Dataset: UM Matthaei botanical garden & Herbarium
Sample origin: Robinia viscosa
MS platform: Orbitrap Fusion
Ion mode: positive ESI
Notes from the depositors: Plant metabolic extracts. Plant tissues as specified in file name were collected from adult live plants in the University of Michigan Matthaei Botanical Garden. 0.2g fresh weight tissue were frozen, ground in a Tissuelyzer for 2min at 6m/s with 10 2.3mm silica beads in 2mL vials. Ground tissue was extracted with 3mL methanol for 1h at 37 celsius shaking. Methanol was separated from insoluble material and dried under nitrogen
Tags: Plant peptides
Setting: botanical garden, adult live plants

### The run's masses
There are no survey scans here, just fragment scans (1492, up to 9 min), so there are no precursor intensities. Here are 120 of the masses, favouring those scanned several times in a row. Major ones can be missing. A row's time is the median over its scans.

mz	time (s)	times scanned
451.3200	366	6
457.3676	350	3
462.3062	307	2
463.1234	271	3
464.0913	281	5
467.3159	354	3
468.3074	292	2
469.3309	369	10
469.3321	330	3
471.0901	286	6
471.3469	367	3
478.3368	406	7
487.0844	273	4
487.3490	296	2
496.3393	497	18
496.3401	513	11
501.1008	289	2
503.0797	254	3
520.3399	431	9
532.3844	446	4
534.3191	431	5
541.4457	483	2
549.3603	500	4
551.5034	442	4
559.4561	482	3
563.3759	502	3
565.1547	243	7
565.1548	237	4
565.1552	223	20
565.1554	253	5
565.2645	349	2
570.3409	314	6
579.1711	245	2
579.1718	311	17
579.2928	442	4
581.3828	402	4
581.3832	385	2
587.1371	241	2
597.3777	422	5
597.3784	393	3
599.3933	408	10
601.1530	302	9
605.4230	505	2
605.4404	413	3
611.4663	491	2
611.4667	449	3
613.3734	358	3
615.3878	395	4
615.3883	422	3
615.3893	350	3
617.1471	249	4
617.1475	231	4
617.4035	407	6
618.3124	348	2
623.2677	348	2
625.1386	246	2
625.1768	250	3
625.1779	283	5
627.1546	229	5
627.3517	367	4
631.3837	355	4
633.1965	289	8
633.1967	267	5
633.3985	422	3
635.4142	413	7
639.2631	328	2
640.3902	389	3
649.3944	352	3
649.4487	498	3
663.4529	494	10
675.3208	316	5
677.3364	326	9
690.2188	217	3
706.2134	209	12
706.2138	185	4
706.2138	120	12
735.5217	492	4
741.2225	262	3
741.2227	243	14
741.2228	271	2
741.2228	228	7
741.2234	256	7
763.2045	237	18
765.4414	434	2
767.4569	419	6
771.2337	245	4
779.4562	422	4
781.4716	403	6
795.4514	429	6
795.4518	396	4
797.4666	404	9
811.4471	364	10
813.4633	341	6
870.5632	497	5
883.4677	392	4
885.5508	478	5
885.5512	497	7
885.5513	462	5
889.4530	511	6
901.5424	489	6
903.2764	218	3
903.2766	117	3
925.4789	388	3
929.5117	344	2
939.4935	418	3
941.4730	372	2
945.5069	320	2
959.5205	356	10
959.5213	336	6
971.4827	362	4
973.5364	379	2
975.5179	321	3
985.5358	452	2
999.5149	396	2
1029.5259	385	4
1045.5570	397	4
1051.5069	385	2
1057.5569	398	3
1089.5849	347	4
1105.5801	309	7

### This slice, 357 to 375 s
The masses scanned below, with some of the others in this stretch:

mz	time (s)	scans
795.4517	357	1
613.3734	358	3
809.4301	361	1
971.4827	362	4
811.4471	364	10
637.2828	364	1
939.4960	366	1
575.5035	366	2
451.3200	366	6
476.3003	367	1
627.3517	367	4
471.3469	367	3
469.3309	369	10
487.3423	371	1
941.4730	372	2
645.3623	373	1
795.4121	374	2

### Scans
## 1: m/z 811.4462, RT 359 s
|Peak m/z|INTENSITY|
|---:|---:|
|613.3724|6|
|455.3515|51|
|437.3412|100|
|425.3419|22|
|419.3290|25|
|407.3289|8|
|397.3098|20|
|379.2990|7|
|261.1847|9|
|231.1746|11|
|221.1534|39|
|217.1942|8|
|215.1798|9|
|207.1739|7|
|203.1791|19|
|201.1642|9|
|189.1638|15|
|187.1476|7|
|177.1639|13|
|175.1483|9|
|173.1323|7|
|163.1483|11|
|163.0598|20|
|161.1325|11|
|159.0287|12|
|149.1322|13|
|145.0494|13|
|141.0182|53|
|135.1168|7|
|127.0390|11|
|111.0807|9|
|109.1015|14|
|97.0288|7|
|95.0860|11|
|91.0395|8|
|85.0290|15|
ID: Level 3: related to the [M+H]+ ion of (3beta,5xi,9xi)-3-{[2-O-(beta-D-Glucopyranosyl)-beta-D-glucopyranosyl]oxy}-23-hydroxyolean-12-en-28-oic acid, CC1(C)CCC2(C(=O)O)CCC3(C)C(=CCC4C5(C)CCC(OC6OC(CO)C(O)C(O)C6OC6OC(CO)C(O)C(O)C6O)C(C)(CO)C5CCC43C)C2C1, with +O -H2 (+13.9793 Da). That gives C42H66O15 ([M+H]+). Most simply CH2 oxidized to a carbonyl, position undetermined. The formula is firmer than the structure.
Assigned peaks: 455.3515: C30H47O3+; 437.3412: C30H45O2+; 425.3419: C29H45O2+; 397.3098: C27H41O2+; 261.1847: C17H25O2+; 221.1534: C14H21O2+; 215.1798: C16H23+; 207.1739: C14H23O+; 203.1791: C15H23+; 201.1642: C15H21+; 189.1638: C14H21+; 187.1476: C14H19+; 177.1639: C13H21+; 175.1483: C13H19+; 173.1323: C13H17+; 163.1483: C12H19+; 163.0598: C6H11O5+; 161.1325: C12H17+; 159.0287: C6H7O5+; 149.1322: C11H17+; 145.0494: C6H9O4+; 141.0182: C6H5O4+; 135.1168: C10H15+; 127.0390: C6H7O3+; 111.0807: C7H11O+; 109.1015: C8H13+; 97.0288: C5H5O2+; 95.0860: C7H11+; 85.0290: C4H5O2+

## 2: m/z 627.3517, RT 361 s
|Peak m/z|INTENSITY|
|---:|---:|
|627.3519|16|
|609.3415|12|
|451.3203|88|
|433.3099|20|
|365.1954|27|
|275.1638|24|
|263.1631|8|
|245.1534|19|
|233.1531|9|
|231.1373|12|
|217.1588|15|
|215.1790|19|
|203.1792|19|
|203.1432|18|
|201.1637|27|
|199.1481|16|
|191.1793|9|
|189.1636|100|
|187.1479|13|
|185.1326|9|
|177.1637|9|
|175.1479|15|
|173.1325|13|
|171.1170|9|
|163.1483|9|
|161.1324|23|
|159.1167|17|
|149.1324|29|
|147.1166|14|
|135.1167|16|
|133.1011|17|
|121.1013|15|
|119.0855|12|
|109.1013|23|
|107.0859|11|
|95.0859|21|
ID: The ion is C36H51O9+.
Assigned peaks: 627.3519: C36H51O9+ precursor; 609.3415: C36H49O8+ (H2O lost); 451.3203: C30H43O3+ (C6H8O6 lost); 433.3099: C30H41O2+ (C6H10O7 lost); 365.1954: C20H29O6+; 275.1638: C17H23O3+; 263.1631: C16H23O3+; 245.1534: C16H21O2+; 233.1531: C15H21O2+; 231.1373: C15H19O2+; 217.1588: C15H21O+; 215.1790: C16H23+; 203.1792: C15H23+; 203.1432: C14H19O+; 201.1637: C15H21+; 199.1481: C15H19+; 191.1793: C14H23+; 189.1636: C14H21+; 187.1479: C14H19+; 185.1326: C14H17+; 177.1637: C13H21+; 175.1479: C13H19+; 173.1325: C13H17+; 171.1170: C13H15+; 163.1483: C12H19+; 161.1324: C12H17+; 159.1167: C12H15+; 149.1324: C11H17+; 147.1166: C11H15+; 135.1167: C10H15+; 133.1011: C10H13+; 121.1013: C9H13+; 119.0855: C9H11+; 109.1013: C8H13+; 107.0859: C8H11+; 95.0859: C7H11+

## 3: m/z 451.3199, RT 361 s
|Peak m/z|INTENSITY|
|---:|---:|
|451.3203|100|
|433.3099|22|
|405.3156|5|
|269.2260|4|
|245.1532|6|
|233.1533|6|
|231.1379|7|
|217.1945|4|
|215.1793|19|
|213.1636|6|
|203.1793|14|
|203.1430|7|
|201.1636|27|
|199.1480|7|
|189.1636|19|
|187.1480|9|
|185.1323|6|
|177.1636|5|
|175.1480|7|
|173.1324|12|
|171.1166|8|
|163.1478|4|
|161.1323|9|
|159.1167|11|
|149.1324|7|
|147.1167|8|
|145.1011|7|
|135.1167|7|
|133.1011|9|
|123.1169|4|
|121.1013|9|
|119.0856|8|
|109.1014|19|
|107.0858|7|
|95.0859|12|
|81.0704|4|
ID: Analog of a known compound (CC(=CCCC(C)C1CCC2(C)C3=CCC4C(C)(C)C(=O)CCC4(C)C3CCC12C)C(=O)O); mass difference -4.0313, -H4. So [M+H]+ of C30H42O3. Treat the relationship as a lead only.
Assigned peaks: 451.3203: C30H43O3+ precursor; 433.3099: C30H41O2+ (H2O lost); 245.1532: C16H21O2+; 231.1379: C15H19O2+; 215.1793: C16H23+; 203.1793: C15H23+; 203.1430: C14H19O+; 201.1636: C15H21+; 199.1480: C15H19+; 189.1636: C14H21+; 187.1480: C14H19+; 185.1323: C14H17+; 175.1480: C13H19+; 173.1324: C13H17+; 171.1166: C13H15+; 163.1478: C12H19+; 161.1323: C12H17+; 159.1167: C12H15+; 149.1324: C11H17+; 147.1167: C11H15+; 145.1011: C11H13+; 135.1167: C10H15+; 133.1011: C10H13+; 123.1169: C9H15+; 121.1013: C9H13+; 119.0856: C9H11+; 109.1014: C8H13+; 107.0858: C8H11+; 95.0859: C7H11+; 81.0704: C6H9+

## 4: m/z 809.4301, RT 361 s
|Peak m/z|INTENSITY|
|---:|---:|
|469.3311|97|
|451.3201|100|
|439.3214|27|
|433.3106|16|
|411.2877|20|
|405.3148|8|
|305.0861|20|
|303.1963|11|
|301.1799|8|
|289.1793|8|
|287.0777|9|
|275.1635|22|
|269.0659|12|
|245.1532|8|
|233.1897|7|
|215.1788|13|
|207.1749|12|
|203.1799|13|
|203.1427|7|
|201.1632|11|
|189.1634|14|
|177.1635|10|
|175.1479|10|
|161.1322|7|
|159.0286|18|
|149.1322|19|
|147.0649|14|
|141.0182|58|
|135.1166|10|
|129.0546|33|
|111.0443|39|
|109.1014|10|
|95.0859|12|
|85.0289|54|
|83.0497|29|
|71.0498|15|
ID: Ion C42H65O15+, likely [M+H]+ of C42H64O15; structure open.
Assigned peaks: 469.3311: C30H45O4+; 451.3201: C30H43O3+; 439.3214: C29H43O3+; 433.3106: C30H41O2+; 411.2877: C27H39O3+; 405.3148: C29H41O+; 305.0861: C12H17O9+; 303.1963: C19H27O3+; 301.1799: C19H25O3+; 289.1793: C18H25O3+; 287.0777: C12H15O8+; 275.1635: C17H23O3+; 269.0659: C12H13O7+; 245.1532: C16H21O2+; 233.1897: C16H25O+; 215.1788: C16H23+; 207.1749: C14H23O+; 203.1799: C15H23+; 203.1427: C14H19O+; 201.1632: C15H21+; 189.1634: C14H21+; 177.1635: C13H21+; 175.1479: C13H19+; 161.1322: C12H17+; 159.0286: C6H7O5+; 149.1322: C11H17+; 147.0649: C6H11O4+; 141.0182: C6H5O4+; 135.1166: C10H15+; 129.0546: C6H9O3+; 111.0443: C6H7O2+; 109.1014: C8H13+; 95.0859: C7H11+; 85.0289: C4H5O2+; 83.0497: C5H7O+; 71.0498: C4H7O+

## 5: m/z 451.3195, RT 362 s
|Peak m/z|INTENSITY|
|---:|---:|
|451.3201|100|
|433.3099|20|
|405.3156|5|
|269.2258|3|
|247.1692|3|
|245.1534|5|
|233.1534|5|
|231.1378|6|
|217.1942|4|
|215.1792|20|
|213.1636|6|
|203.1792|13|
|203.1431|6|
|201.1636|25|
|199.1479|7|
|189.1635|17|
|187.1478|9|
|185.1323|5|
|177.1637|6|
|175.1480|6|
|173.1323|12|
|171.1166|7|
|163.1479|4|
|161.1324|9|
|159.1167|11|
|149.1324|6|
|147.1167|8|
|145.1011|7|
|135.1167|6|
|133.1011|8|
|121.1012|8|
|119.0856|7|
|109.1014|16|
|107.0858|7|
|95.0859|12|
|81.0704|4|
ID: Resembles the [M+H]+ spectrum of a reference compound (CC(=CCCC(C)C1CCC2(C)C3=CCC4C(C)(C)C(=O)CCC4(C)C3CCC12C)C(=O)O, m/z 455.3520); the precursor differs by -H4. Likely C30H42O3, observed as [M+H]+. The link is tentative.
Assigned peaks: 451.3201: C30H43O3+ precursor; 433.3099: C30H41O2+ (H2O lost); 247.1692: C16H23O2+; 245.1534: C16H21O2+; 231.1378: C15H19O2+; 215.1792: C16H23+; 203.1792: C15H23+; 203.1431: C14H19O+; 201.1636: C15H21+; 199.1479: C15H19+; 189.1635: C14H21+; 187.1478: C14H19+; 185.1323: C14H17+; 175.1480: C13H19+; 173.1323: C13H17+; 171.1166: C13H15+; 163.1479: C12H19+; 161.1324: C12H17+; 159.1167: C12H15+; 149.1324: C11H17+; 147.1167: C11H15+; 145.1011: C11H13+; 135.1167: C10H15+; 133.1011: C10H13+; 121.1012: C9H13+; 119.0856: C9H11+; 109.1014: C8H13+; 107.0858: C8H11+; 95.0859: C7H11+; 81.0704: C6H9+

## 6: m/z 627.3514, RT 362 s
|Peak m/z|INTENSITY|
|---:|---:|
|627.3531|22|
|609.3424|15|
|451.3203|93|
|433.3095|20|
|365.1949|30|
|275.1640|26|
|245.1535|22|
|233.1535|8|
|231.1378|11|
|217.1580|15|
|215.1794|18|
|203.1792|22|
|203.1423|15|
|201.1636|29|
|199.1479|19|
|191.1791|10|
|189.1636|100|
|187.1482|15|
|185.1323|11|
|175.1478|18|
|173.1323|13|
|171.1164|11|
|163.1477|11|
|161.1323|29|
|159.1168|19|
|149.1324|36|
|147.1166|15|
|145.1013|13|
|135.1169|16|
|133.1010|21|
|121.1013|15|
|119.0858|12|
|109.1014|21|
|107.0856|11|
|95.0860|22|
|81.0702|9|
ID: The ion is C36H51O9+.
Assigned peaks: 627.3531: C36H51O9+ precursor; 609.3424: C36H49O8+ (H2O lost); 451.3203: C30H43O3+ (C6H8O6 lost); 433.3095: C30H41O2+ (C6H10O7 lost); 365.1949: C20H29O6+; 275.1640: C17H23O3+; 245.1535: C16H21O2+; 233.1535: C15H21O2+; 231.1378: C15H19O2+; 217.1580: C15H21O+; 215.1794: C16H23+; 203.1792: C15H23+; 203.1423: C14H19O+; 201.1636: C15H21+; 199.1479: C15H19+; 191.1791: C14H23+; 189.1636: C14H21+; 187.1482: C14H19+; 185.1323: C14H17+; 175.1478: C13H19+; 173.1323: C13H17+; 171.1164: C13H15+; 163.1477: C12H19+; 161.1323: C12H17+; 159.1168: C12H15+; 149.1324: C11H17+; 147.1166: C11H15+; 145.1013: C11H13+; 135.1169: C10H15+; 133.1010: C10H13+; 121.1013: C9H13+; 119.0858: C9H11+; 109.1014: C8H13+; 107.0856: C8H11+; 95.0860: C7H11+; 81.0702: C6H9+

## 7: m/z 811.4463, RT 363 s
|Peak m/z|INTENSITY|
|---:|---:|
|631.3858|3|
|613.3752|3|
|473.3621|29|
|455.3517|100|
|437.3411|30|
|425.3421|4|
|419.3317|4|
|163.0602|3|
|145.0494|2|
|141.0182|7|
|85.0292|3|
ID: Ion C42H67O15+, likely [M+H]+ of C42H66O15; structure open.
Assigned peaks: 473.3621: C30H49O4+; 455.3517: C30H47O3+; 437.3411: C30H45O2+; 425.3421: C29H45O2+; 141.0182: C6H5O4+
Ranked candidates for C42H66O15 [M+H]+: Azukisaponin III, CC1(C(=O)O)CCC2(C)CCC3(C)C(=CCC4C5(C)CCC(OC6OC(C(=O)O)C(O)C(O)C6OC6OC(CO)C(O)C(O)C6O)C(C)(CO)C5CCC43C)C2C1: 0.10; something else: 0.90

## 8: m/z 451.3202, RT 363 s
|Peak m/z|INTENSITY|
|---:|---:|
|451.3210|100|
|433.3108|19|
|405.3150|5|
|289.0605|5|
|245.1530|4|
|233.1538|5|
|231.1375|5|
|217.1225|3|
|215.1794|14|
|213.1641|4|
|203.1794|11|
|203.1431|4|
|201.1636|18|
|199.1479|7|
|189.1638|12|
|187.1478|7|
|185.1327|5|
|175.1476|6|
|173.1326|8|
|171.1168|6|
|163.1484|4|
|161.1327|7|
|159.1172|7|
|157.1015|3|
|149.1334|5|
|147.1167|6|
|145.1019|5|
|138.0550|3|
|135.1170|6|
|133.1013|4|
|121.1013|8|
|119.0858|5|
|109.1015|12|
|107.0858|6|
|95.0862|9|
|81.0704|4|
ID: Level 3: related to the [M+H]+ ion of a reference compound, CC(=CCCC(C)C1CCC2(C)C3=CCC4C(C)(C)C(=O)CCC4(C)C3CCC12C)C(=O)O, with -H4 (-4.0313 Da). Ion C30H43O3+, neutral C30H42O3. The formula is firmer than the structure.
Assigned peaks: 451.3210: C30H43O3+ precursor; 433.3108: C30H41O2+ (H2O lost); 245.1530: C16H21O2+; 231.1375: C15H19O2+; 217.1225: C14H17O2+; 215.1794: C16H23+; 203.1794: C15H23+; 203.1431: C14H19O+; 201.1636: C15H21+; 199.1479: C15H19+; 189.1638: C14H21+; 187.1478: C14H19+; 185.1327: C14H17+; 175.1476: C13H19+; 173.1326: C13H17+; 171.1168: C13H15+; 163.1484: C12H19+; 161.1327: C12H17+; 159.1172: C12H15+; 157.1015: C12H13+; 149.1334: C11H17+; 147.1167: C11H15+; 145.1019: C11H13+; 135.1170: C10H15+; 133.1013: C10H13+; 121.1013: C9H13+; 119.0858: C9H11+; 109.1015: C8H13+; 107.0858: C8H11+; 95.0862: C7H11+; 81.0704: C6H9+

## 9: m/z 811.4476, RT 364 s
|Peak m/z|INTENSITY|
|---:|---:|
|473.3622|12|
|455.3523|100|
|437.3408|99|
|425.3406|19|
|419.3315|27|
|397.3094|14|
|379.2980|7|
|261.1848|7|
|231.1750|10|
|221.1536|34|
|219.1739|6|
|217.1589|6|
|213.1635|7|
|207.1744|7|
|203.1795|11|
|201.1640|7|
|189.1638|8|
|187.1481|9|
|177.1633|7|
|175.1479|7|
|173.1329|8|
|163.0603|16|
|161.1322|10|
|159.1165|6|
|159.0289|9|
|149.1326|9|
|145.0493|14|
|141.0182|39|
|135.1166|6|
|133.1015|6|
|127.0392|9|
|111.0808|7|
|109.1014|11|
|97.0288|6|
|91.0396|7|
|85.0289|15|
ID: Ion C42H67O15+, likely [M+H]+ of C42H66O15; structure open.
Assigned peaks: 473.3622: C30H49O4+; 455.3523: C30H47O3+; 437.3408: C30H45O2+; 425.3406: C29H45O2+; 419.3315: C30H43O+; 397.3094: C27H41O2+; 379.2980: C27H39O+; 261.1848: C17H25O2+; 231.1750: C16H23O+; 221.1536: C14H21O2+; 219.1739: C15H23O+; 217.1589: C15H21O+; 213.1635: C16H21+; 207.1744: C14H23O+; 203.1795: C15H23+; 201.1640: C15H21+; 189.1638: C14H21+; 187.1481: C14H19+; 177.1633: C13H21+; 175.1479: C13H19+; 173.1329: C13H17+; 163.0603: C6H11O5+; 161.1322: C12H17+; 159.1165: C12H15+; 159.0289: C6H7O5+; 149.1326: C11H17+; 145.0493: C6H9O4+; 141.0182: C6H5O4+; 135.1166: C10H15+; 133.1015: C10H13+; 127.0392: C6H7O3+; 111.0808: C7H11O+; 109.1014: C8H13+; 97.0288: C5H5O2+; 91.0396: C3H7O3+; 85.0289: C4H5O2+
Ranked candidates for C42H66O15 [M+H]+: Azukisaponin III, CC1(C(=O)O)CCC2(C)CCC3(C)C(=CCC4C5(C)CCC(OC6OC(C(=O)O)C(O)C(O)C6OC6OC(CO)C(O)C(O)C6O)C(C)(CO)C5CCC43C)C2C1: 0.12; something else: 0.88

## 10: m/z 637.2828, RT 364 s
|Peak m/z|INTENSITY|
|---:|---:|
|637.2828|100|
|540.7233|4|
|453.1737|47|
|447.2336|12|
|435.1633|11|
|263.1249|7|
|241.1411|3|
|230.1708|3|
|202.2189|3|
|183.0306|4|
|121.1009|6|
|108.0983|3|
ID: Ion formula probably C30H46NaO13+.
Assigned peaks: 637.2828: C30H46NaO13+ precursor; 447.2336: C23H36NaO7+ (C7H10O6 lost); 263.1249: C13H20NaO4+; 241.1411: C11H22NaO4+; 121.1009: C9H13+

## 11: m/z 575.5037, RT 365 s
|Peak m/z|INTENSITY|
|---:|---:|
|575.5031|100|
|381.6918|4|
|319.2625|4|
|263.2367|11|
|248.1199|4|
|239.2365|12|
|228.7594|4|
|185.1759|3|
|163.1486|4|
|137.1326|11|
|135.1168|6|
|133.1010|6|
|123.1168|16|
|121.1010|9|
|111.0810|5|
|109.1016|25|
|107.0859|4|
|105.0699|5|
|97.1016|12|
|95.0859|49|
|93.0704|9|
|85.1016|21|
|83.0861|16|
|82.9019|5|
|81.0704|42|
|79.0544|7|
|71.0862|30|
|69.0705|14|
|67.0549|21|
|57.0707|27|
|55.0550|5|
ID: Ion C37H67O4+, likely [M+H-H2O]+ of C37H68O5; structure open. Likely class: Glycerolipids.
Assigned peaks: 575.5031: C37H67O4+ precursor; 319.2625: C21H35O2+; 263.2367: C18H31O+; 239.2365: C16H31O+; 163.1486: C12H19+; 137.1326: C10H17+; 135.1168: C10H15+; 133.1010: C10H13+; 123.1168: C9H15+; 121.1010: C9H13+; 111.0810: C7H11O+; 109.1016: C8H13+; 107.0859: C8H11+; 105.0699: C8H9+; 97.1016: C7H13+; 95.0859: C7H11+; 93.0704: C7H9+; 85.1016: C6H13+; 83.0861: C6H11+; 81.0704: C6H9+; 79.0544: C6H7+; 71.0862: C5H11+; 69.0705: C5H9+; 67.0549: C5H7+; 57.0707: C4H9+; 55.0550: C4H7+

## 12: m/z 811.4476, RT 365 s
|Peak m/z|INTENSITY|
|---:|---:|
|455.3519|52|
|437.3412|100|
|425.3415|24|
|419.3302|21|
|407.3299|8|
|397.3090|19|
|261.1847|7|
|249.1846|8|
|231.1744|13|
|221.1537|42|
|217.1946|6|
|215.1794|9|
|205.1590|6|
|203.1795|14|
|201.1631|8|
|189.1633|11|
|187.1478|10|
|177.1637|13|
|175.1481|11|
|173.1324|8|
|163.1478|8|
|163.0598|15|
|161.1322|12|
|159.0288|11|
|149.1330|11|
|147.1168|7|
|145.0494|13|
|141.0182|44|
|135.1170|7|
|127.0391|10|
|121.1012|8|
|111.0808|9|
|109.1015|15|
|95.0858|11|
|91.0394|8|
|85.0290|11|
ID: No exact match. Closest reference: (3beta,5xi,9xi)-3-{[2-O-(beta-D-Glucopyranosyl)-beta-D-glucopyranosyl]oxy}-23-hydroxyolean-12-en-28-oic acid, CC1(C)CCC2(C(=O)O)CCC3(C)C(=CCC4C5(C)CCC(OC6OC(CO)C(O)C(O)C6OC6OC(CO)C(O)C(O)C6O)C(C)(CO)C5CCC43C)C2C1 ([M+H]+ 797.4682), shifted by +13.9793 (+O -H2). So [M+H]+ of C42H66O15. Treat the relationship as a lead only.
Assigned peaks: 455.3519: C30H47O3+; 437.3412: C30H45O2+; 425.3415: C29H45O2+; 397.3090: C27H41O2+; 261.1847: C17H25O2+; 249.1846: C16H25O2+; 221.1537: C14H21O2+; 215.1794: C16H23+; 205.1590: C14H21O+; 203.1795: C15H23+; 201.1631: C15H21+; 189.1633: C14H21+; 187.1478: C14H19+; 177.1637: C13H21+; 175.1481: C13H19+; 173.1324: C13H17+; 163.1478: C12H19+; 163.0598: C6H11O5+; 161.1322: C12H17+; 159.0288: C6H7O5+; 149.1330: C11H17+; 147.1168: C11H15+; 145.0494: C6H9O4+; 141.0182: C6H5O4+; 135.1170: C10H15+; 127.0391: C6H7O3+; 121.1012: C9H13+; 111.0808: C7H11O+; 109.1015: C8H13+; 95.0858: C7H11+; 85.0290: C4H5O2+

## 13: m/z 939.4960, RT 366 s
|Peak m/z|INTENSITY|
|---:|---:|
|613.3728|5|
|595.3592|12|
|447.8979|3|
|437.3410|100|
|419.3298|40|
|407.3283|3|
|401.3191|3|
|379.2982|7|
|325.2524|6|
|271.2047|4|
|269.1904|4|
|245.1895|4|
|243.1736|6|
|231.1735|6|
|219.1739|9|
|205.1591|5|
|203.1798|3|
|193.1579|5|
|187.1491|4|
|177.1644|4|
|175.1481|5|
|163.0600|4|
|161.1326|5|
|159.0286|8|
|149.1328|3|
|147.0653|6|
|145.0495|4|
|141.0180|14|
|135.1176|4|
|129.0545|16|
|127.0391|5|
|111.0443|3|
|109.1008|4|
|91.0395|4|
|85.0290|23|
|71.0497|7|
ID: The ion is C48H75O18+.
Assigned peaks: 613.3728: C36H53O8+; 437.3410: C30H45O2+; 419.3298: C30H43O+; 379.2982: C27H39O+; 325.2524: C23H33O+; 271.2047: C19H27O+; 245.1895: C17H25O+; 243.1736: C17H23O+; 231.1735: C16H23O+; 219.1739: C15H23O+; 205.1591: C14H21O+; 193.1579: C13H21O+; 175.1481: C13H19+; 163.0600: C6H11O5+; 161.1326: C12H17+; 159.0286: C6H7O5+; 147.0653: C6H11O4+; 145.0495: C6H9O4+; 141.0180: C6H5O4+; 129.0545: C6H9O3+; 127.0391: C6H7O3+; 85.0290: C4H5O2+; 71.0497: C4H7O+

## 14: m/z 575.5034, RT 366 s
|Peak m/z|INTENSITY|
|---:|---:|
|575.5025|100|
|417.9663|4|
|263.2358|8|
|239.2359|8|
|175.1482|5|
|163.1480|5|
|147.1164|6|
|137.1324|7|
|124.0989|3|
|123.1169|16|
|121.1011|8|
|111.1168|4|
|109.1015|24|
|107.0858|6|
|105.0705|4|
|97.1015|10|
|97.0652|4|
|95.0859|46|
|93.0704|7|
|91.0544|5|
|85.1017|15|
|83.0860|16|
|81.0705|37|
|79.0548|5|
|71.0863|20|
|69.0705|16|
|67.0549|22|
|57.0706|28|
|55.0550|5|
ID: Ion C37H67O4+, likely [M+H-H2O]+ of C37H68O5; structure open.
Assigned peaks: 575.5025: C37H67O4+ precursor; 263.2358: C18H31O+; 239.2359: C16H31O+; 175.1482: C13H19+; 163.1480: C12H19+; 147.1164: C11H15+; 137.1324: C10H17+; 123.1169: C9H15+; 121.1011: C9H13+; 111.1168: C8H15+; 109.1015: C8H13+; 107.0858: C8H11+; 105.0705: C8H9+; 97.1015: C7H13+; 97.0652: C6H9O+; 95.0859: C7H11+; 93.0704: C7H9+; 91.0544: C7H7+; 85.1017: C6H13+; 83.0860: C6H11+; 81.0705: C6H9+; 79.0548: C6H7+; 71.0863: C5H11+; 69.0705: C5H9+; 67.0549: C5H7+; 57.0706: C4H9+; 55.0550: C4H7+

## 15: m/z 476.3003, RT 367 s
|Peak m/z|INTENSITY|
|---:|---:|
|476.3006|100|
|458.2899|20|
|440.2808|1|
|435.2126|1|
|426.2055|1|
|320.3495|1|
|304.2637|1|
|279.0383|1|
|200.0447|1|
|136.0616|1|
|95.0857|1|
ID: Ion formula probably C27H42NO6+.
Assigned peaks: 476.3006: C27H42NO6+ precursor; 458.2899: C27H40NO5+ (H2O lost); 440.2808: C27H38NO4+ (2 H2O lost)

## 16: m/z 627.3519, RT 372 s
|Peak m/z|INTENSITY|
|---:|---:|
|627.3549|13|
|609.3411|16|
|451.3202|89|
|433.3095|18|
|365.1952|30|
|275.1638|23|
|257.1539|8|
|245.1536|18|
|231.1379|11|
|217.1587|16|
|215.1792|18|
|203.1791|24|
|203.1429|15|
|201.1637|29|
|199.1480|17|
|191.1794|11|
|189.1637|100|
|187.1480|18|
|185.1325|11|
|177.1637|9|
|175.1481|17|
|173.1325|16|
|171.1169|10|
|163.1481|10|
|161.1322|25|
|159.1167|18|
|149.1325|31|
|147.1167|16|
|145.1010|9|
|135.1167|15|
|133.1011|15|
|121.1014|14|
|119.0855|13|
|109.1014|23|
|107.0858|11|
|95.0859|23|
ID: The ion is C36H51O9+.
Assigned peaks: 627.3549: C36H51O9+ precursor; 609.3411: C36H49O8+ (H2O lost); 451.3202: C30H43O3+ (C6H8O6 lost); 433.3095: C30H41O2+ (C6H10O7 lost); 365.1952: C20H29O6+; 275.1638: C17H23O3+; 257.1539: C17H21O2+; 245.1536: C16H21O2+; 231.1379: C15H19O2+; 217.1587: C15H21O+; 215.1792: C16H23+; 203.1791: C15H23+; 203.1429: C14H19O+; 201.1637: C15H21+; 199.1480: C15H19+; 191.1794: C14H23+; 189.1637: C14H21+; 187.1480: C14H19+; 185.1325: C14H17+; 177.1637: C13H21+; 175.1481: C13H19+; 173.1325: C13H17+; 171.1169: C13H15+; 163.1481: C12H19+; 161.1322: C12H17+; 159.1167: C12H15+; 149.1325: C11H17+; 147.1167: C11H15+; 145.1010: C11H13+; 135.1167: C10H15+; 133.1011: C10H13+; 121.1014: C9H13+; 119.0855: C9H11+; 109.1014: C8H13+; 107.0858: C8H11+; 95.0859: C7H11+

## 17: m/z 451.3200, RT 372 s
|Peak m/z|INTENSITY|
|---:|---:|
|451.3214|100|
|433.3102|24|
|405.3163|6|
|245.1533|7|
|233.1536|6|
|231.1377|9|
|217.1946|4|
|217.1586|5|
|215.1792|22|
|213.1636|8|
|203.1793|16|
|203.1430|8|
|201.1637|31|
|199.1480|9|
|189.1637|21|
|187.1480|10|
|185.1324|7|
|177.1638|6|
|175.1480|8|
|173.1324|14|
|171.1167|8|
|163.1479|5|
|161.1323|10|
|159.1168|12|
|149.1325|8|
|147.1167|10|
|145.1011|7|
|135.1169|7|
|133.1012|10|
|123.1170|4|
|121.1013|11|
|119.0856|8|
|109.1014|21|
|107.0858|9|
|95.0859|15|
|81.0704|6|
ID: Level 3: related to the [M+H]+ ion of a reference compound, CC(=CCCC(C)C1CCC2(C)C3=CCC4C(C)(C)C(=O)CCC4(C)C3CCC12C)C(=O)O, with -H4 (-4.0313 Da). Ion C30H43O3+, neutral C30H42O3. The formula is firmer than the structure.
Assigned peaks: 451.3214: C30H43O3+ precursor; 433.3102: C30H41O2+ (H2O lost); 245.1533: C16H21O2+; 231.1377: C15H19O2+; 215.1792: C16H23+; 203.1793: C15H23+; 203.1430: C14H19O+; 201.1637: C15H21+; 199.1480: C15H19+; 189.1637: C14H21+; 187.1480: C14H19+; 185.1324: C14H17+; 175.1480: C13H19+; 173.1324: C13H17+; 171.1167: C13H15+; 163.1479: C12H19+; 161.1323: C12H17+; 159.1168: C12H15+; 149.1325: C11H17+; 147.1167: C11H15+; 145.1011: C11H13+; 135.1169: C10H15+; 133.1012: C10H13+; 123.1170: C9H15+; 121.1013: C9H13+; 119.0856: C9H11+; 109.1014: C8H13+; 107.0858: C8H11+; 95.0859: C7H11+; 81.0704: C6H9+

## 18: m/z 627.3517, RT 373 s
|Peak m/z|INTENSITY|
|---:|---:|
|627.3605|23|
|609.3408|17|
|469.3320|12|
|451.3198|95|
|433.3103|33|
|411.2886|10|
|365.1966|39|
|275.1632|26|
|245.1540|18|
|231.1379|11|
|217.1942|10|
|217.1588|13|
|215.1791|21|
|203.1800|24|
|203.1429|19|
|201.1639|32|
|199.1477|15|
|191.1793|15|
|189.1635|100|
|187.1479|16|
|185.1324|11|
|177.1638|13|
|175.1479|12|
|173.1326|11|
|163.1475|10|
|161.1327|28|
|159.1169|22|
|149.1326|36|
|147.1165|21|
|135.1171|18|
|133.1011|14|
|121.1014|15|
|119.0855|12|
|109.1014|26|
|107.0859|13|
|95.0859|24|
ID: The ion is C36H51O9+.
Assigned peaks: 627.3605: C36H51O9+ precursor; 609.3408: C36H49O8+ (H2O lost); 469.3320: C30H45O4+ (C6H6O5 lost); 451.3198: C30H43O3+ (C6H8O6 lost); 433.3103: C30H41O2+ (C6H10O7 lost); 411.2886: C27H39O3+; 365.1966: C20H29O6+; 275.1632: C17H23O3+; 245.1540: C16H21O2+; 231.1379: C15H19O2+; 217.1942: C16H25+; 217.1588: C15H21O+; 215.1791: C16H23+; 203.1800: C15H23+; 203.1429: C14H19O+; 201.1639: C15H21+; 199.1477: C15H19+; 191.1793: C14H23+; 189.1635: C14H21+; 187.1479: C14H19+; 185.1324: C14H17+; 177.1638: C13H21+; 175.1479: C13H19+; 173.1326: C13H17+; 163.1475: C12H19+; 161.1327: C12H17+; 159.1169: C12H15+; 149.1326: C11H17+; 147.1165: C11H15+; 135.1171: C10H15+; 133.1011: C10H13+; 121.1014: C9H13+; 119.0855: C9H11+; 109.1014: C8H13+; 107.0859: C8H11+; 95.0859: C7H11+

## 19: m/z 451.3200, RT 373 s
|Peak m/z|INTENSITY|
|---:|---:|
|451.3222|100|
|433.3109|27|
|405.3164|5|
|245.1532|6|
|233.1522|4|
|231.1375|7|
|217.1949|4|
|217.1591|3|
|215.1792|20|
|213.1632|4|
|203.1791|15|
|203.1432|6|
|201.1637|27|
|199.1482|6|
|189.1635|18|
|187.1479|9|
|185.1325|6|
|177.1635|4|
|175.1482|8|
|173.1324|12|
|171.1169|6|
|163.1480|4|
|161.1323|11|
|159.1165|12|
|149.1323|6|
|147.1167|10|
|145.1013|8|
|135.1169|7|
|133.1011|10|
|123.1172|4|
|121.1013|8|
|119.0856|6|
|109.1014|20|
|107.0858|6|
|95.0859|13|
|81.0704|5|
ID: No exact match. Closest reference: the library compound, CC(=CCCC(C)C1CCC2(C)C3=CCC4C(C)(C)C(=O)CCC4(C)C3CCC12C)C(=O)O ([M+H]+ 455.3520), shifted by -4.0313 (-H4). Likely C30H42O3, observed as [M+H]+. The formula is firmer than the structure.
Assigned peaks: 451.3222: C30H43O3+ precursor; 433.3109: C30H41O2+ (H2O lost); 245.1532: C16H21O2+; 231.1375: C15H19O2+; 215.1792: C16H23+; 203.1791: C15H23+; 203.1432: C14H19O+; 201.1637: C15H21+; 199.1482: C15H19+; 189.1635: C14H21+; 187.1479: C14H19+; 185.1325: C14H17+; 175.1482: C13H19+; 173.1324: C13H17+; 171.1169: C13H15+; 163.1480: C12H19+; 161.1323: C12H17+; 159.1165: C12H15+; 149.1323: C11H17+; 147.1167: C11H15+; 145.1013: C11H13+; 135.1169: C10H15+; 133.1011: C10H13+; 123.1172: C9H15+; 121.1013: C9H13+; 119.0856: C9H11+; 109.1014: C8H13+; 107.0858: C8H11+; 95.0859: C7H11+; 81.0704: C6H9+

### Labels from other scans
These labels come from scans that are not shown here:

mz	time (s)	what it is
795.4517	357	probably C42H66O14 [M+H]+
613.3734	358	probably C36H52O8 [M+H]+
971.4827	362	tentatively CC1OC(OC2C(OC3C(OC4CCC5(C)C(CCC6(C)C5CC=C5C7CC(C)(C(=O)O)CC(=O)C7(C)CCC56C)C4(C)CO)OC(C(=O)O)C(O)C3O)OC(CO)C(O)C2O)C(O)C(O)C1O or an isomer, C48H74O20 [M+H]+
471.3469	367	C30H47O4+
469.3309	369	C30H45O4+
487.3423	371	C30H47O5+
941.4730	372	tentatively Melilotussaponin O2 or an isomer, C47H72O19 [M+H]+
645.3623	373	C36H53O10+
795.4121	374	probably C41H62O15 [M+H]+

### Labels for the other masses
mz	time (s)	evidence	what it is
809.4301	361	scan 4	probably C42H64O15 [M+H]+
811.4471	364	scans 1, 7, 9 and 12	probably C42H66O15 [M+H]+
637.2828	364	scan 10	tentatively C30H46NaO13+
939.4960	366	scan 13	C48H75O18+
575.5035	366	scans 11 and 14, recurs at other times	probably C37H68O5 [M+H-H2O]+ (perhaps background, or a peak's tail)
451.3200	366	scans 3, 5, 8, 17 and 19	probably C30H42O3 [M+H]+
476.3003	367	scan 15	tentatively C27H42NO6+
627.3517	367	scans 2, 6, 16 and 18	C36H51O9+